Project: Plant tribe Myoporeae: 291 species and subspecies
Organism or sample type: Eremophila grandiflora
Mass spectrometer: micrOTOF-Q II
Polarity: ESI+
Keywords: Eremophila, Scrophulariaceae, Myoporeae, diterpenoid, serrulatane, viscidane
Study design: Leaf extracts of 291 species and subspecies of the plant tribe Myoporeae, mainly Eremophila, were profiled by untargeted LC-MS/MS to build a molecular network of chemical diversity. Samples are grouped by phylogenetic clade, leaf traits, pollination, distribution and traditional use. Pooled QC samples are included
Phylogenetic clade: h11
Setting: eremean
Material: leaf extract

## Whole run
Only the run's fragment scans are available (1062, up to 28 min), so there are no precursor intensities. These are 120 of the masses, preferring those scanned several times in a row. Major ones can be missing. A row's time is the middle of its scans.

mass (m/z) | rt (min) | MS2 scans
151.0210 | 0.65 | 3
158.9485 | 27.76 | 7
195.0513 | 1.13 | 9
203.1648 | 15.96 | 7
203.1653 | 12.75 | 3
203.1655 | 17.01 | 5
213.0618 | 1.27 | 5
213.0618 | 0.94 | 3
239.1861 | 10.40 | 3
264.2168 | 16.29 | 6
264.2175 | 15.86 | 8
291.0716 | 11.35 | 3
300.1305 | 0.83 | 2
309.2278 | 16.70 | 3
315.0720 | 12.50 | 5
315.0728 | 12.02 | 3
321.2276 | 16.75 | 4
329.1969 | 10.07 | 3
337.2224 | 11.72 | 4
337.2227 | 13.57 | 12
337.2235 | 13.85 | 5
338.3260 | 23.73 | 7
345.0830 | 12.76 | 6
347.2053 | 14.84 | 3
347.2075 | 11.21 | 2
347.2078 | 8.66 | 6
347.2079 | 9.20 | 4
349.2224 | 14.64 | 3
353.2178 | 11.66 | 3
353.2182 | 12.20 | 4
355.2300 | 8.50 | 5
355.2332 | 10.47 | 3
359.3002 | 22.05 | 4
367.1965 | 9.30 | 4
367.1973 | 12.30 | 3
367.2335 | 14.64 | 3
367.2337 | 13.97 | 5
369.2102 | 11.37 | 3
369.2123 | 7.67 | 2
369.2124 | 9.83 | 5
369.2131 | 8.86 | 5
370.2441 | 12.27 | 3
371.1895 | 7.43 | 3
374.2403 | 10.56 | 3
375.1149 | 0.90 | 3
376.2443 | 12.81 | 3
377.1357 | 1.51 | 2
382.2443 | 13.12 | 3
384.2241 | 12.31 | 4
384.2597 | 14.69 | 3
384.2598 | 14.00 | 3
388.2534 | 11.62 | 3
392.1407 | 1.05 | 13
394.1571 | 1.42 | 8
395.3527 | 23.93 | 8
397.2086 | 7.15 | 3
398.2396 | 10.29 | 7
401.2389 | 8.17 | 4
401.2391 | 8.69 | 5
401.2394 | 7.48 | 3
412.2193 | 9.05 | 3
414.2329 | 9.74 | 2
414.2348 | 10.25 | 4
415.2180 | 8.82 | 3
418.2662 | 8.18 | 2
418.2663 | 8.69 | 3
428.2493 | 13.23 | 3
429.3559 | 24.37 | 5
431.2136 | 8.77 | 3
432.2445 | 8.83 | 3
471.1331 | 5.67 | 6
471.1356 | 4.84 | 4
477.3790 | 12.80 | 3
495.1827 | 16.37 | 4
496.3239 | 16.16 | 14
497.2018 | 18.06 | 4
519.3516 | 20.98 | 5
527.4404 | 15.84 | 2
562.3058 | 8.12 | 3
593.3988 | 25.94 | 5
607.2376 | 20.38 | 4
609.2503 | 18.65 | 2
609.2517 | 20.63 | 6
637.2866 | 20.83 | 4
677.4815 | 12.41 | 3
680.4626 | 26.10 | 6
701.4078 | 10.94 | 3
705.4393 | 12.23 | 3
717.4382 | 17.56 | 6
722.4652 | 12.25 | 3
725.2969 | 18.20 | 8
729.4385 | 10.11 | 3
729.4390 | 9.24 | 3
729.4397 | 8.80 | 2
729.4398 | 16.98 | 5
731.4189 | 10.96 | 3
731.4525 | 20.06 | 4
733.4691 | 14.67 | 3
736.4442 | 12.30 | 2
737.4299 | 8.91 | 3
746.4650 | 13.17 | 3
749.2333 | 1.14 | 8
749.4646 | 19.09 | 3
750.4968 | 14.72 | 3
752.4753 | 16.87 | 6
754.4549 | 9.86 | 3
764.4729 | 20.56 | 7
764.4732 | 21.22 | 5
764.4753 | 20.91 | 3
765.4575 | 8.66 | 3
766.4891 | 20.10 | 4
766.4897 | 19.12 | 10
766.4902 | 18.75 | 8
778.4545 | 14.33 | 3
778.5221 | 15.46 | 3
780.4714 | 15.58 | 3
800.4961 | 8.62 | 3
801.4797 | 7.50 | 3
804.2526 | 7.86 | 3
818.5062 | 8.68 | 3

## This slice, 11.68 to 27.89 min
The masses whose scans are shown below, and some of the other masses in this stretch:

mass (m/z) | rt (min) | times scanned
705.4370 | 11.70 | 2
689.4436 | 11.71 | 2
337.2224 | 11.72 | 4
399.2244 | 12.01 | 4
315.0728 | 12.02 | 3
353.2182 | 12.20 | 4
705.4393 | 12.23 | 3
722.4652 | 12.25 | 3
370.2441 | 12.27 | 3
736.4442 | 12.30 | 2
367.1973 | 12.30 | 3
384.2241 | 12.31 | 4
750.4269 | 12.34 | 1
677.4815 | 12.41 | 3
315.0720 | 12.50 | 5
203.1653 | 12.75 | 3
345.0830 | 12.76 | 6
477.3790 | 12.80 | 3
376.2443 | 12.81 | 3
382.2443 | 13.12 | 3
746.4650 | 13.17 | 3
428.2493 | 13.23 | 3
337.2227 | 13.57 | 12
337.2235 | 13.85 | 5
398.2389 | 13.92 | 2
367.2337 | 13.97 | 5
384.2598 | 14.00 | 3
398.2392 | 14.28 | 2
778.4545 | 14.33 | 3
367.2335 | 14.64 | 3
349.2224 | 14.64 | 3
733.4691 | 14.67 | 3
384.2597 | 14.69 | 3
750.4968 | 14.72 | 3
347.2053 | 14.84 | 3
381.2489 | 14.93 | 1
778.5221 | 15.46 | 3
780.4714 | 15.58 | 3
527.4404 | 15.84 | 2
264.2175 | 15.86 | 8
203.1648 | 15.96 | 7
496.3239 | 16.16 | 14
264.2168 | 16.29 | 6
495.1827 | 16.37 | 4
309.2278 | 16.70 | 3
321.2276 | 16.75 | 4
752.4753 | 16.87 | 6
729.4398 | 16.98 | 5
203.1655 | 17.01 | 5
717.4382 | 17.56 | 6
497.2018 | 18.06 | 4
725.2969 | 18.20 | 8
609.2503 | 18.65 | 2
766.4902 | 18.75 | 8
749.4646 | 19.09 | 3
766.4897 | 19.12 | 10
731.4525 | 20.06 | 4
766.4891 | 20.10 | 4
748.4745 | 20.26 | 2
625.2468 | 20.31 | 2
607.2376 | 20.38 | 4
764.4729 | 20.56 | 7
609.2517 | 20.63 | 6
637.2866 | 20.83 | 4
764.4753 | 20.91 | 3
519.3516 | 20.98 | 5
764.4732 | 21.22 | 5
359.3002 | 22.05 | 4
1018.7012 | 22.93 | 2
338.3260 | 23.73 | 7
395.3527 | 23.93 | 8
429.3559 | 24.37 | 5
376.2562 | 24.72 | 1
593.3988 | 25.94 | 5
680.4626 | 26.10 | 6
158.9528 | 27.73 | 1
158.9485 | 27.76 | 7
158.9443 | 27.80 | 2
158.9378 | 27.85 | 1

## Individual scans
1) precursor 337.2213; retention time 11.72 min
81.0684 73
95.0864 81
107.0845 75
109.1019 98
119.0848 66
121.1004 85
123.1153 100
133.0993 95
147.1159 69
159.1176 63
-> Best ion formula, uncertain: C17H29N4O3+. This spectrum alone may not be enough to confirm it.
Peaks:
- 159.1176 C12H15+ loss of C5H14N4O3
- 147.1159 C11H15+ loss of C6H14N4O3
- 133.0993 C10H13+
- 123.1153 C9H15+
- 119.0848 C9H11+
- 109.1019 C8H13+
- 107.0845 C8H11+
- 95.0864 C7H11+
- 81.0684 C6H9+

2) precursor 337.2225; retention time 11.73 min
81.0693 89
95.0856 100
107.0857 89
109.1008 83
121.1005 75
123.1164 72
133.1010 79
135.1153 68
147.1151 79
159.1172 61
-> Best ion formula, uncertain: C17H29N4O3+. This spectrum alone may not be enough to confirm it.
Peaks:
- 159.1172 C12H15+ loss of C5H14N4O3
- 147.1151 C11H15+ loss of C6H14N4O3
- 135.1153 C10H15+
- 133.1010 C10H13+
- 123.1164 C9H15+
- 109.1008 C8H13+
- 107.0857 C8H11+
- 95.0856 C7H11+
- 81.0693 C6H9+

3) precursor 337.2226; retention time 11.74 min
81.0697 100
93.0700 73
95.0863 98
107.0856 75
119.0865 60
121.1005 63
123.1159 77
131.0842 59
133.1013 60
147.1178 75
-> Best ion formula, uncertain: C17H29N4O3+. This spectrum alone may not be enough to confirm it.
Peaks:
- 147.1178 C11H15+ loss of C6H14N4O3
- 133.1013 C10H13+
- 131.0842 C10H11+
- 123.1159 C9H15+
- 119.0865 C9H11+
- 107.0856 C8H11+
- 95.0863 C7H11+
- 93.0700 C7H9+
- 81.0697 C6H9+

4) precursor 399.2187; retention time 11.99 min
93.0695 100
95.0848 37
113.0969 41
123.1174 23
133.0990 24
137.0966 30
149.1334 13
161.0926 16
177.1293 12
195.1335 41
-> Best ion formula, uncertain: C24H31O5+.
Candidates for C24H30O5 [M+H]+, with the chance of each:
- CC(=CCOc1ccc2ccc(=O)oc2c1)CCC1OC1(C)CCC1OC1(C)C (0.43)
- none of these (0.57)
Peaks:
- 177.1293 C12H17O+
- 149.1334 C11H17+
- 137.0966 C9H13O+
- 123.1174 C9H15+
- 113.0969 C7H13O+
- 95.0848 C7H11+
- 93.0695 C7H9+

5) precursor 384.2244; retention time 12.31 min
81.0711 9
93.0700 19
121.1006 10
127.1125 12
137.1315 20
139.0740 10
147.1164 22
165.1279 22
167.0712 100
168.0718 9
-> Best ion formula, uncertain: C16H34NO9+. This spectrum alone may not be enough to confirm it.
Peaks:
- 167.0712 C9H11O3+
- 165.1279 C11H17O+
- 147.1164 C11H15+
- 139.0740 C8H11O2+
- 137.1315 C10H17+
- 127.1125 C8H15O+
- 93.0700 C7H9+
- 81.0711 C6H9+

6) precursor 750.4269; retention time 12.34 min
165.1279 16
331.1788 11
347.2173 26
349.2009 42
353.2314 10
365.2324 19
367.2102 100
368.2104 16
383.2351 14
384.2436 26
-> Best ion formula, uncertain: C36H64NO15+.
Candidates for C36H60O15 [M+NH4]+, with the chance of each:
- Aldgamycin J, COC1C(OCC2C(C)OC(=O)C=CC(C)C(OC3OC(C)CC(O)(C(C)O)C3O)C(C)CC(C)(O)C(=O)CCC3OC32)OC(C)C(O)C1OC (0.36)
- none of these (0.64)
Peaks:
- 383.2351 C28H31O+
- 368.2104 C19H30NO6+
- 367.2102 C20H31O6+
- 365.2324 C21H33O5+
- 353.2314 C20H33O5+
- 349.2009 C20H29O5+
- 347.2173 C21H31O4+
- 165.1279 C11H17O+

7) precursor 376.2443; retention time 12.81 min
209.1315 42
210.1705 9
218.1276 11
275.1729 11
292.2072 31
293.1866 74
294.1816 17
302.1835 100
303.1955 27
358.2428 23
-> Best ion formula, uncertain: C22H34NO4+. A better scan would help confirm this.

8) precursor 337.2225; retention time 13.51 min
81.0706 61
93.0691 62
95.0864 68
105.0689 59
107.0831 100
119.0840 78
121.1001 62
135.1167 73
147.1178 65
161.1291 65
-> Best ion formula, uncertain: C17H29N4O3+. This spectrum alone may not be enough to confirm it.
Peaks:
- 161.1291 C7H17N2O2+ loss of C10H12N2O
- 147.1178 C11H15+ loss of C6H14N4O3
- 135.1167 C10H15+
- 119.0840 C9H11+
- 107.0831 C3H11N2O2+
- 105.0689 C8H9+
- 95.0864 C7H11+
- 93.0691 C7H9+
- 81.0706 C6H9+

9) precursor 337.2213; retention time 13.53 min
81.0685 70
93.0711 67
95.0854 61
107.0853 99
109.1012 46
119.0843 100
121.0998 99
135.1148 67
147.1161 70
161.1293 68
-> Best ion formula, uncertain: C17H29N4O3+. This spectrum alone may not be enough to confirm it.
Peaks:
- 161.1293 C7H17N2O2+ loss of C10H12N2O
- 147.1161 C11H15+ loss of C6H14N4O3
- 135.1148 C10H15+
- 119.0843 C9H11+
- 109.1012 C8H13+
- 107.0853 C8H11+
- 95.0854 C7H11+
- 93.0711 C7H9+
- 81.0685 C6H9+

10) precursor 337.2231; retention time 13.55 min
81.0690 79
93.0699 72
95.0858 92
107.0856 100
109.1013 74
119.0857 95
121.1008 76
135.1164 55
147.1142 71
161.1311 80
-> Best ion formula, uncertain: C17H29N4O3+. This spectrum alone may not be enough to confirm it.
Peaks:
- 161.1311 C12H17+ loss of C5H12N4O3
- 147.1142 C6H15N2O2+ loss of C11H14N2O
- 135.1164 C10H15+
- 119.0857 C9H11+
- 109.1013 C8H13+
- 107.0856 C8H11+
- 95.0858 C7H11+
- 93.0699 C7H9+
- 81.0690 C6H9+

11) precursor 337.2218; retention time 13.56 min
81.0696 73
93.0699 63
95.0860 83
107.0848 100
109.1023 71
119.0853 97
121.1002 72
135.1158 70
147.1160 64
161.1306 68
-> Best ion formula, uncertain: C17H29N4O3+. This spectrum alone may not be enough to confirm it.
Peaks:
- 161.1306 C12H17+ loss of C5H12N4O3
- 147.1160 C11H15+ loss of C6H14N4O3
- 135.1158 C10H15+
- 119.0853 C9H11+
- 109.1023 C8H13+
- 107.0848 C8H11+
- 95.0860 C7H11+
- 93.0699 C7H9+
- 81.0696 C6H9+

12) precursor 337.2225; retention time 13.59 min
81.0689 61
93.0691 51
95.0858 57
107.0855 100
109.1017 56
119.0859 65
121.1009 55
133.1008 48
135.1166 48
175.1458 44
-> Best ion formula, uncertain: C17H29N4O3+. This spectrum alone may not be enough to confirm it.
Peaks:
- 175.1458 C8H19N2O2+ loss of C9H10N2O
- 135.1166 C10H15+
- 133.1008 C10H13+
- 119.0859 C9H11+
- 109.1017 C8H13+
- 107.0855 C8H11+
- 95.0858 C7H11+
- 93.0691 C7H9+
- 81.0689 C6H9+

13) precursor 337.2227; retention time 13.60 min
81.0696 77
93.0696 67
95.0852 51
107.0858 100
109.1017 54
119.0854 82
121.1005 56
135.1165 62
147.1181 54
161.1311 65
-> Best ion formula, uncertain: C17H29N4O3+. This spectrum alone may not be enough to confirm it.
Peaks:
- 161.1311 C12H17+ loss of C5H12N4O3
- 147.1181 C11H15+ loss of C6H14N4O3
- 135.1165 C10H15+
- 119.0854 C9H11+
- 109.1017 C8H13+
- 107.0858 C8H11+
- 95.0852 C7H11+
- 93.0696 C7H9+
- 81.0696 C6H9+

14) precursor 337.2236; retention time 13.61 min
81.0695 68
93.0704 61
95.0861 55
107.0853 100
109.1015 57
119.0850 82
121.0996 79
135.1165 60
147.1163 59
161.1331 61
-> Best ion formula, uncertain: C17H29N4O3+. This spectrum alone may not be enough to confirm it.
Peaks:
- 161.1331 C12H17+ loss of C5H12N4O3
- 147.1163 C11H15+ loss of C6H14N4O3
- 135.1165 C10H15+
- 119.0850 C9H11+
- 109.1015 C8H13+
- 107.0853 C8H11+
- 95.0861 C7H11+
- 93.0704 C7H9+
- 81.0695 C6H9+

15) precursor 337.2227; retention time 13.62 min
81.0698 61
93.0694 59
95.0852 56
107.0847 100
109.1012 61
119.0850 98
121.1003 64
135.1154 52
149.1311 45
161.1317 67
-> Best ion formula, uncertain: C17H29N4O3+. This spectrum alone may not be enough to confirm it.
Peaks:
- 161.1317 C12H17+ loss of C5H12N4O3
- 149.1311 C11H17+ loss of C6H12N4O3
- 135.1154 C10H15+
- 119.0850 C9H11+
- 109.1012 C8H13+
- 107.0847 C8H11+
- 95.0852 C7H11+
- 93.0694 C7H9+
- 81.0698 C6H9+

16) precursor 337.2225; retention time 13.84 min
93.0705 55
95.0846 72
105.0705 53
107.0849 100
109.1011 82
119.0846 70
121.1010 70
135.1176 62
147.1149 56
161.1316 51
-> Best ion formula, uncertain: C17H29N4O3+. This spectrum alone may not be enough to confirm it.
Peaks:
- 161.1316 C12H17+ loss of C5H12N4O3
- 147.1149 C11H15+ loss of C6H14N4O3
- 135.1176 C10H15+
- 119.0846 C9H11+
- 109.1011 C8H13+
- 107.0849 C8H11+
- 105.0705 C8H9+
- 95.0846 C7H11+
- 93.0705 C7H9+

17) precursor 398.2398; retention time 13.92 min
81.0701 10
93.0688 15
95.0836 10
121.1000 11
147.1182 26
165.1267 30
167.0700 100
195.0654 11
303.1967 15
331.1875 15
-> Best ion formula, uncertain: C17H36NO9+. This spectrum alone may not be enough to confirm it.
Peaks:
- 195.0654 C10H11O4+
- 167.0700 C9H11O3+
- 165.1267 C11H17O+
- 147.1182 C11H15+
- 95.0836 C7H11+
- 93.0688 C7H9+
- 81.0701 C6H9+

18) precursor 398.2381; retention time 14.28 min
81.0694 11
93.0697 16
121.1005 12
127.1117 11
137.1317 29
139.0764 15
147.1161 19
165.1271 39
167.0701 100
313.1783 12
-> Best ion formula, uncertain: C17H36NO9+. This spectrum alone may not be enough to confirm it.
Peaks:
- 167.0701 C9H11O3+
- 165.1271 C11H17O+
- 147.1161 C11H15+
- 139.0764 C8H11O2+
- 137.1317 C10H17+
- 127.1117 C8H15O+
- 93.0697 C7H9+
- 81.0694 C6H9+

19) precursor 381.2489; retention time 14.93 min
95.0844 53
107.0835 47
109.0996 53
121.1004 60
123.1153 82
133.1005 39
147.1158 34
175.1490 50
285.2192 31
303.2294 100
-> Best ion formula, uncertain: C18H37O8+. This spectrum alone may not be enough to confirm it.
Candidates for C18H36O8 [M+H]+, with the chance of each:
- CC(O)COC(C)COC(C)COC(C)COC(C)COC(C)C(=O)O (in silico) (0.10)
- none of these (0.90)
Peaks:
- 175.1490 C13H19+
- 147.1158 C11H15+
- 133.1005 C10H13+
- 123.1153 C9H15+
- 109.0996 C8H13+
- 95.0844 C7H11+

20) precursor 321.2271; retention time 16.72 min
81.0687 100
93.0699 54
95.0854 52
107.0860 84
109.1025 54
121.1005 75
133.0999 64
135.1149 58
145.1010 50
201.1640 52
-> Likely formula C16H32O6 ([M+H]+, ion C16H33O6+). A better scan would help confirm this.
Peaks:
- 201.1640 C15H21+
- 145.1010 C11H13+
- 135.1149 C10H15+
- 133.0999 C10H13+
- 109.1025 C8H13+
- 107.0860 C8H11+
- 95.0854 C7H11+
- 93.0699 C7H9+
- 81.0687 C6H9+

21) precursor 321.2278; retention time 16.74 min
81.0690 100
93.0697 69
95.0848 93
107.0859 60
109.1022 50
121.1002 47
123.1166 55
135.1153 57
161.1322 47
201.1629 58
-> Likely formula C16H32O6 ([M+H]+, ion C16H33O6+). A better scan would help confirm this.
Peaks:
- 201.1629 C15H21+
- 161.1322 C12H17+
- 135.1153 C10H15+
- 123.1166 C9H15+
- 109.1022 C8H13+
- 107.0859 C8H11+
- 95.0848 C7H11+
- 93.0697 C7H9+
- 81.0690 C6H9+

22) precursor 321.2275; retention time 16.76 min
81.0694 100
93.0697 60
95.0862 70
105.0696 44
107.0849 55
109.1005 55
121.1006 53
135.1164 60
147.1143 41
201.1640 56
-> Likely formula C16H32O6 ([M+H]+, ion C16H33O6+). A better scan would help confirm this.
Peaks:
- 201.1640 C15H21+
- 135.1164 C10H15+
- 109.1005 C8H13+
- 107.0849 C8H11+
- 105.0696 C8H9+
- 95.0862 C7H11+
- 93.0697 C7H9+
- 81.0694 C6H9+

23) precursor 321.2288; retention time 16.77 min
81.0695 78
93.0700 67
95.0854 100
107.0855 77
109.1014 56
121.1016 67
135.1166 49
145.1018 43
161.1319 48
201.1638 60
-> Best ion formula, uncertain: C16H33O6+. A better scan would help confirm this.
Peaks:
- 201.1638 C15H21+
- 161.1319 C12H17+
- 145.1018 C11H13+
- 135.1166 C10H15+
- 109.1014 C8H13+
- 107.0855 C8H11+
- 95.0854 C7H11+
- 93.0700 C7H9+
- 81.0695 C6H9+

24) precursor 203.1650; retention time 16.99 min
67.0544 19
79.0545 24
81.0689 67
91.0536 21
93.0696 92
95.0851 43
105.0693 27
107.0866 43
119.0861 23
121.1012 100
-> Composition C11H23O3+; not identified further. A better scan would help confirm this.
Peaks:
- 119.0861 C9H11+
- 107.0866 C8H11+
- 105.0693 C8H9+
- 95.0851 C7H11+
- 93.0696 C7H9+
- 91.0536 C7H7+
- 81.0689 C6H9+
- 79.0545 C6H7+
- 67.0544 C5H7+

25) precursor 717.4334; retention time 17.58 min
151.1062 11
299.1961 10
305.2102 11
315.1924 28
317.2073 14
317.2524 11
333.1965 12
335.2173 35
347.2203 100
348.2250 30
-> Best ion formula, uncertain: C37H66O11P+.
Candidates for C37H65O11P [M+H]+, with the chance of each:
- CCCCCCC=CCCCCCCCC(=O)OCC(COP(=O)(O)O)OC(=O)CC=CCC1C(O)CC(O)C1C=CC(O)CCCCC (0.08)
- CCCCCCC=CCCCCCCCC(=O)OC(COC(=O)CC=CCC1C(O)CC(O)C1C=CC(O)CCCCC)COP(=O)(O)O (0.06)
- none of these (0.86)
Peaks:
- 347.2203 C21H31O4+
- 335.2173 C20H31O4+
- 317.2073 C20H29O3+
- 305.2102 C19H29O3+
- 299.1961 C13H32O5P+

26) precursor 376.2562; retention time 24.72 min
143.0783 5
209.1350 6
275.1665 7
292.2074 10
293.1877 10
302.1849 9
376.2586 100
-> Best ion formula, uncertain: C21H34N3O3+. A better scan would help confirm this.
Peaks:
- 376.2586 C21H34N3O3+ (precursor)
- 302.1849 C17H24N3O2+ loss of C4H10O

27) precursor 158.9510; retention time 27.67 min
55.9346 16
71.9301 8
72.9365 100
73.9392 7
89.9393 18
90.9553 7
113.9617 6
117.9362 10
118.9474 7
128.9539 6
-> Likely inorganic or metal-containing ion.

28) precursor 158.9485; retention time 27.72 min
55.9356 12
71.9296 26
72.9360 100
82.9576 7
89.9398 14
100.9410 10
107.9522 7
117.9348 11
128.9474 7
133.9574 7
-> Likely inorganic or metal-containing ion.

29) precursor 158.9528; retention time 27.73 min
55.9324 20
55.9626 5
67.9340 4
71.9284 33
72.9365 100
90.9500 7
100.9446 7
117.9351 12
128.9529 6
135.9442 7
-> Likely inorganic or metal-containing ion.

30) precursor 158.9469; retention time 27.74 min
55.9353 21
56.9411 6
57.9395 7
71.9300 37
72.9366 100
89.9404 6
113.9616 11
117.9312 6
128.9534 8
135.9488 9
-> Likely inorganic or metal-containing ion.

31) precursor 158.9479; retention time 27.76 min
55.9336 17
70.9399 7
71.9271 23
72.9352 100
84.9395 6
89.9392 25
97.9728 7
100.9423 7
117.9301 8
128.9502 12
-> Likely inorganic or metal-containing ion.

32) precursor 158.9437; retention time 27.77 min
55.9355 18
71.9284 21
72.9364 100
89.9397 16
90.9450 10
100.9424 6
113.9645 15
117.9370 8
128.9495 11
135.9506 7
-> Likely inorganic or metal-containing ion.

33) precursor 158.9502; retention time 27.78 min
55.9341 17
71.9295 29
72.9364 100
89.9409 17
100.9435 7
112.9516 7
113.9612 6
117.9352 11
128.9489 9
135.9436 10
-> Likely inorganic or metal-containing ion.

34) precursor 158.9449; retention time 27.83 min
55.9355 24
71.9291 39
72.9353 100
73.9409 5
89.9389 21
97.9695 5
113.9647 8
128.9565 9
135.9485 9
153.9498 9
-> Likely inorganic or metal-containing ion.

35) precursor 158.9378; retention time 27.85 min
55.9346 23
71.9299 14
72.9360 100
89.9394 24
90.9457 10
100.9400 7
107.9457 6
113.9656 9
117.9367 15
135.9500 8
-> Likely inorganic or metal-containing ion.

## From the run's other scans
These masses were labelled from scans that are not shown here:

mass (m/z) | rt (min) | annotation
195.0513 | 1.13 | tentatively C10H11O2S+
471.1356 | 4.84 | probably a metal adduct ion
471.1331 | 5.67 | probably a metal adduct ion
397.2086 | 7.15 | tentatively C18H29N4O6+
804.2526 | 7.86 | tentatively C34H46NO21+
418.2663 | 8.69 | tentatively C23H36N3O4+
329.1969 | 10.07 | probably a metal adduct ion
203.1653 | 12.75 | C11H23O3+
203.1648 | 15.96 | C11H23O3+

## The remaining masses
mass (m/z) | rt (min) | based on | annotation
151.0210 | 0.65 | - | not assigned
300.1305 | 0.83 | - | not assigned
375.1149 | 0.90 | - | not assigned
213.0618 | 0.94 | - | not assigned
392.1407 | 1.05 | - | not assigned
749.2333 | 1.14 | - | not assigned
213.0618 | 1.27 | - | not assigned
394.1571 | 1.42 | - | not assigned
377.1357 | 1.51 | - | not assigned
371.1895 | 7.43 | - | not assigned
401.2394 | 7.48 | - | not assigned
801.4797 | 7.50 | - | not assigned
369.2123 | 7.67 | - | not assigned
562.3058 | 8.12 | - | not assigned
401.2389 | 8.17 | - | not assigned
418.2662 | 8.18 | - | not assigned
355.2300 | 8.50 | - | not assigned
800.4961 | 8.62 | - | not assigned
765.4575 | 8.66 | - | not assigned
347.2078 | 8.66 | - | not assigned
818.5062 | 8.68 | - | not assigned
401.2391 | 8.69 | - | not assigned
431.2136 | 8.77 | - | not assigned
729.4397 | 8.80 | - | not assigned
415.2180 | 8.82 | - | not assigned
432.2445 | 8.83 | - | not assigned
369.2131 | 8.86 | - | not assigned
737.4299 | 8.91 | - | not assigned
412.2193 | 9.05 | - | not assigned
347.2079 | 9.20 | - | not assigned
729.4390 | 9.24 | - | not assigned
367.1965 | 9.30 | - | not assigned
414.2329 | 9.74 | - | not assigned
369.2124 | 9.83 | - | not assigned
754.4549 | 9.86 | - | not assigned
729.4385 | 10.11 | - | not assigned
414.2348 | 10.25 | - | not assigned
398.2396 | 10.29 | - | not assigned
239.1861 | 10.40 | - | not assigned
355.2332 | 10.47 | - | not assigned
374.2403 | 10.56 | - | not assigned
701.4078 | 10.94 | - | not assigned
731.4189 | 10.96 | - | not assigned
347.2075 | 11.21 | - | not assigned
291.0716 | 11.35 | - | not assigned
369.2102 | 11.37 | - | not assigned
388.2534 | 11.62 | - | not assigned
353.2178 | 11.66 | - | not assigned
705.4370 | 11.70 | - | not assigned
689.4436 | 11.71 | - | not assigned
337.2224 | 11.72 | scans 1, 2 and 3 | tentatively C17H29N4O3+
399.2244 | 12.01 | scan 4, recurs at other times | tentatively C24H31O5+ (perhaps background, or a peak's tail)
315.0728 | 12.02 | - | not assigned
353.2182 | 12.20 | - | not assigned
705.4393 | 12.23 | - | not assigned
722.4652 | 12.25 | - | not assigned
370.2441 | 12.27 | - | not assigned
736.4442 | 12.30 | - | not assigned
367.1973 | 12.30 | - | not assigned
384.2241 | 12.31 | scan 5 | tentatively C16H34NO9+
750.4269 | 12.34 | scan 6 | tentatively C36H64NO15+
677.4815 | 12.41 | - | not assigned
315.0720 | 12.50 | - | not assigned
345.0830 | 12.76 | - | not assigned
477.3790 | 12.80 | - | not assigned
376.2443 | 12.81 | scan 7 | tentatively C22H34NO4+
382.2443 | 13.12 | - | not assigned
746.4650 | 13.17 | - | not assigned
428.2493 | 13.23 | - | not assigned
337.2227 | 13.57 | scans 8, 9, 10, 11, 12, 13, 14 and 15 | tentatively C17H29N4O3+
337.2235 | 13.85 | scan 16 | tentatively C17H29N4O3+
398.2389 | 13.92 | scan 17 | tentatively C17H36NO9+
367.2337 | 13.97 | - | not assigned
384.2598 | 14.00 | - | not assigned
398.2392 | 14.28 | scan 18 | tentatively C17H36NO9+
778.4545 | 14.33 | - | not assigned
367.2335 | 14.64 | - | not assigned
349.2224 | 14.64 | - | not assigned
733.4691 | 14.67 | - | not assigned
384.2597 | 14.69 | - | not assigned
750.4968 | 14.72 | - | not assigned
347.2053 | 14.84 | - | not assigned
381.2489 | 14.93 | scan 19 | tentatively C18H37O8+
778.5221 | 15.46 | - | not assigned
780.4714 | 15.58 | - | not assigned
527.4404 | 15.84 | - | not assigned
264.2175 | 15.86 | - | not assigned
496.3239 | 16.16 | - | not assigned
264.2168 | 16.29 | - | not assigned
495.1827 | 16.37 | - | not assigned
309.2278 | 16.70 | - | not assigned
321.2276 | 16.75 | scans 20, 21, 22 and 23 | probably C16H32O6 [M+H]+
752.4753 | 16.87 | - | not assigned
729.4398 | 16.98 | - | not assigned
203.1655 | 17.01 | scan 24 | probably C11H23O3+
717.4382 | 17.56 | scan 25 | tentatively C37H66O11P+
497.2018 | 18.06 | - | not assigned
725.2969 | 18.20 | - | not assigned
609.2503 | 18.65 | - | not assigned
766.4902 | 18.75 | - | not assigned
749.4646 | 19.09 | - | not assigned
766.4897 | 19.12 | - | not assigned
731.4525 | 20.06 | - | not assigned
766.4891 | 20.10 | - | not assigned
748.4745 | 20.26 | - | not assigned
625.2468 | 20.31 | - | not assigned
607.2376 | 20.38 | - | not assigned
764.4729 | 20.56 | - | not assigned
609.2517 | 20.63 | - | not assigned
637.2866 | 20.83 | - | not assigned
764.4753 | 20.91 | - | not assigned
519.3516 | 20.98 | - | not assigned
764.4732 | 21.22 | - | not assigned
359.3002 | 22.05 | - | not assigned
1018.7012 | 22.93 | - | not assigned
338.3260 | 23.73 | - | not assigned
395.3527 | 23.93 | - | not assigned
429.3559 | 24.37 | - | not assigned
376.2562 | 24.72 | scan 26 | tentatively C21H34N3O3+
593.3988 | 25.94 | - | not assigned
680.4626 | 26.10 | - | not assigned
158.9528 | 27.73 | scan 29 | probably an inorganic or metal-containing ion
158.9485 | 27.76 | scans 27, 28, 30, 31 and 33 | probably an inorganic or metal-containing ion
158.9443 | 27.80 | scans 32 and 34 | probably an inorganic or metal-containing ion
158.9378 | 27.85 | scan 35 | probably an inorganic or metal-containing ion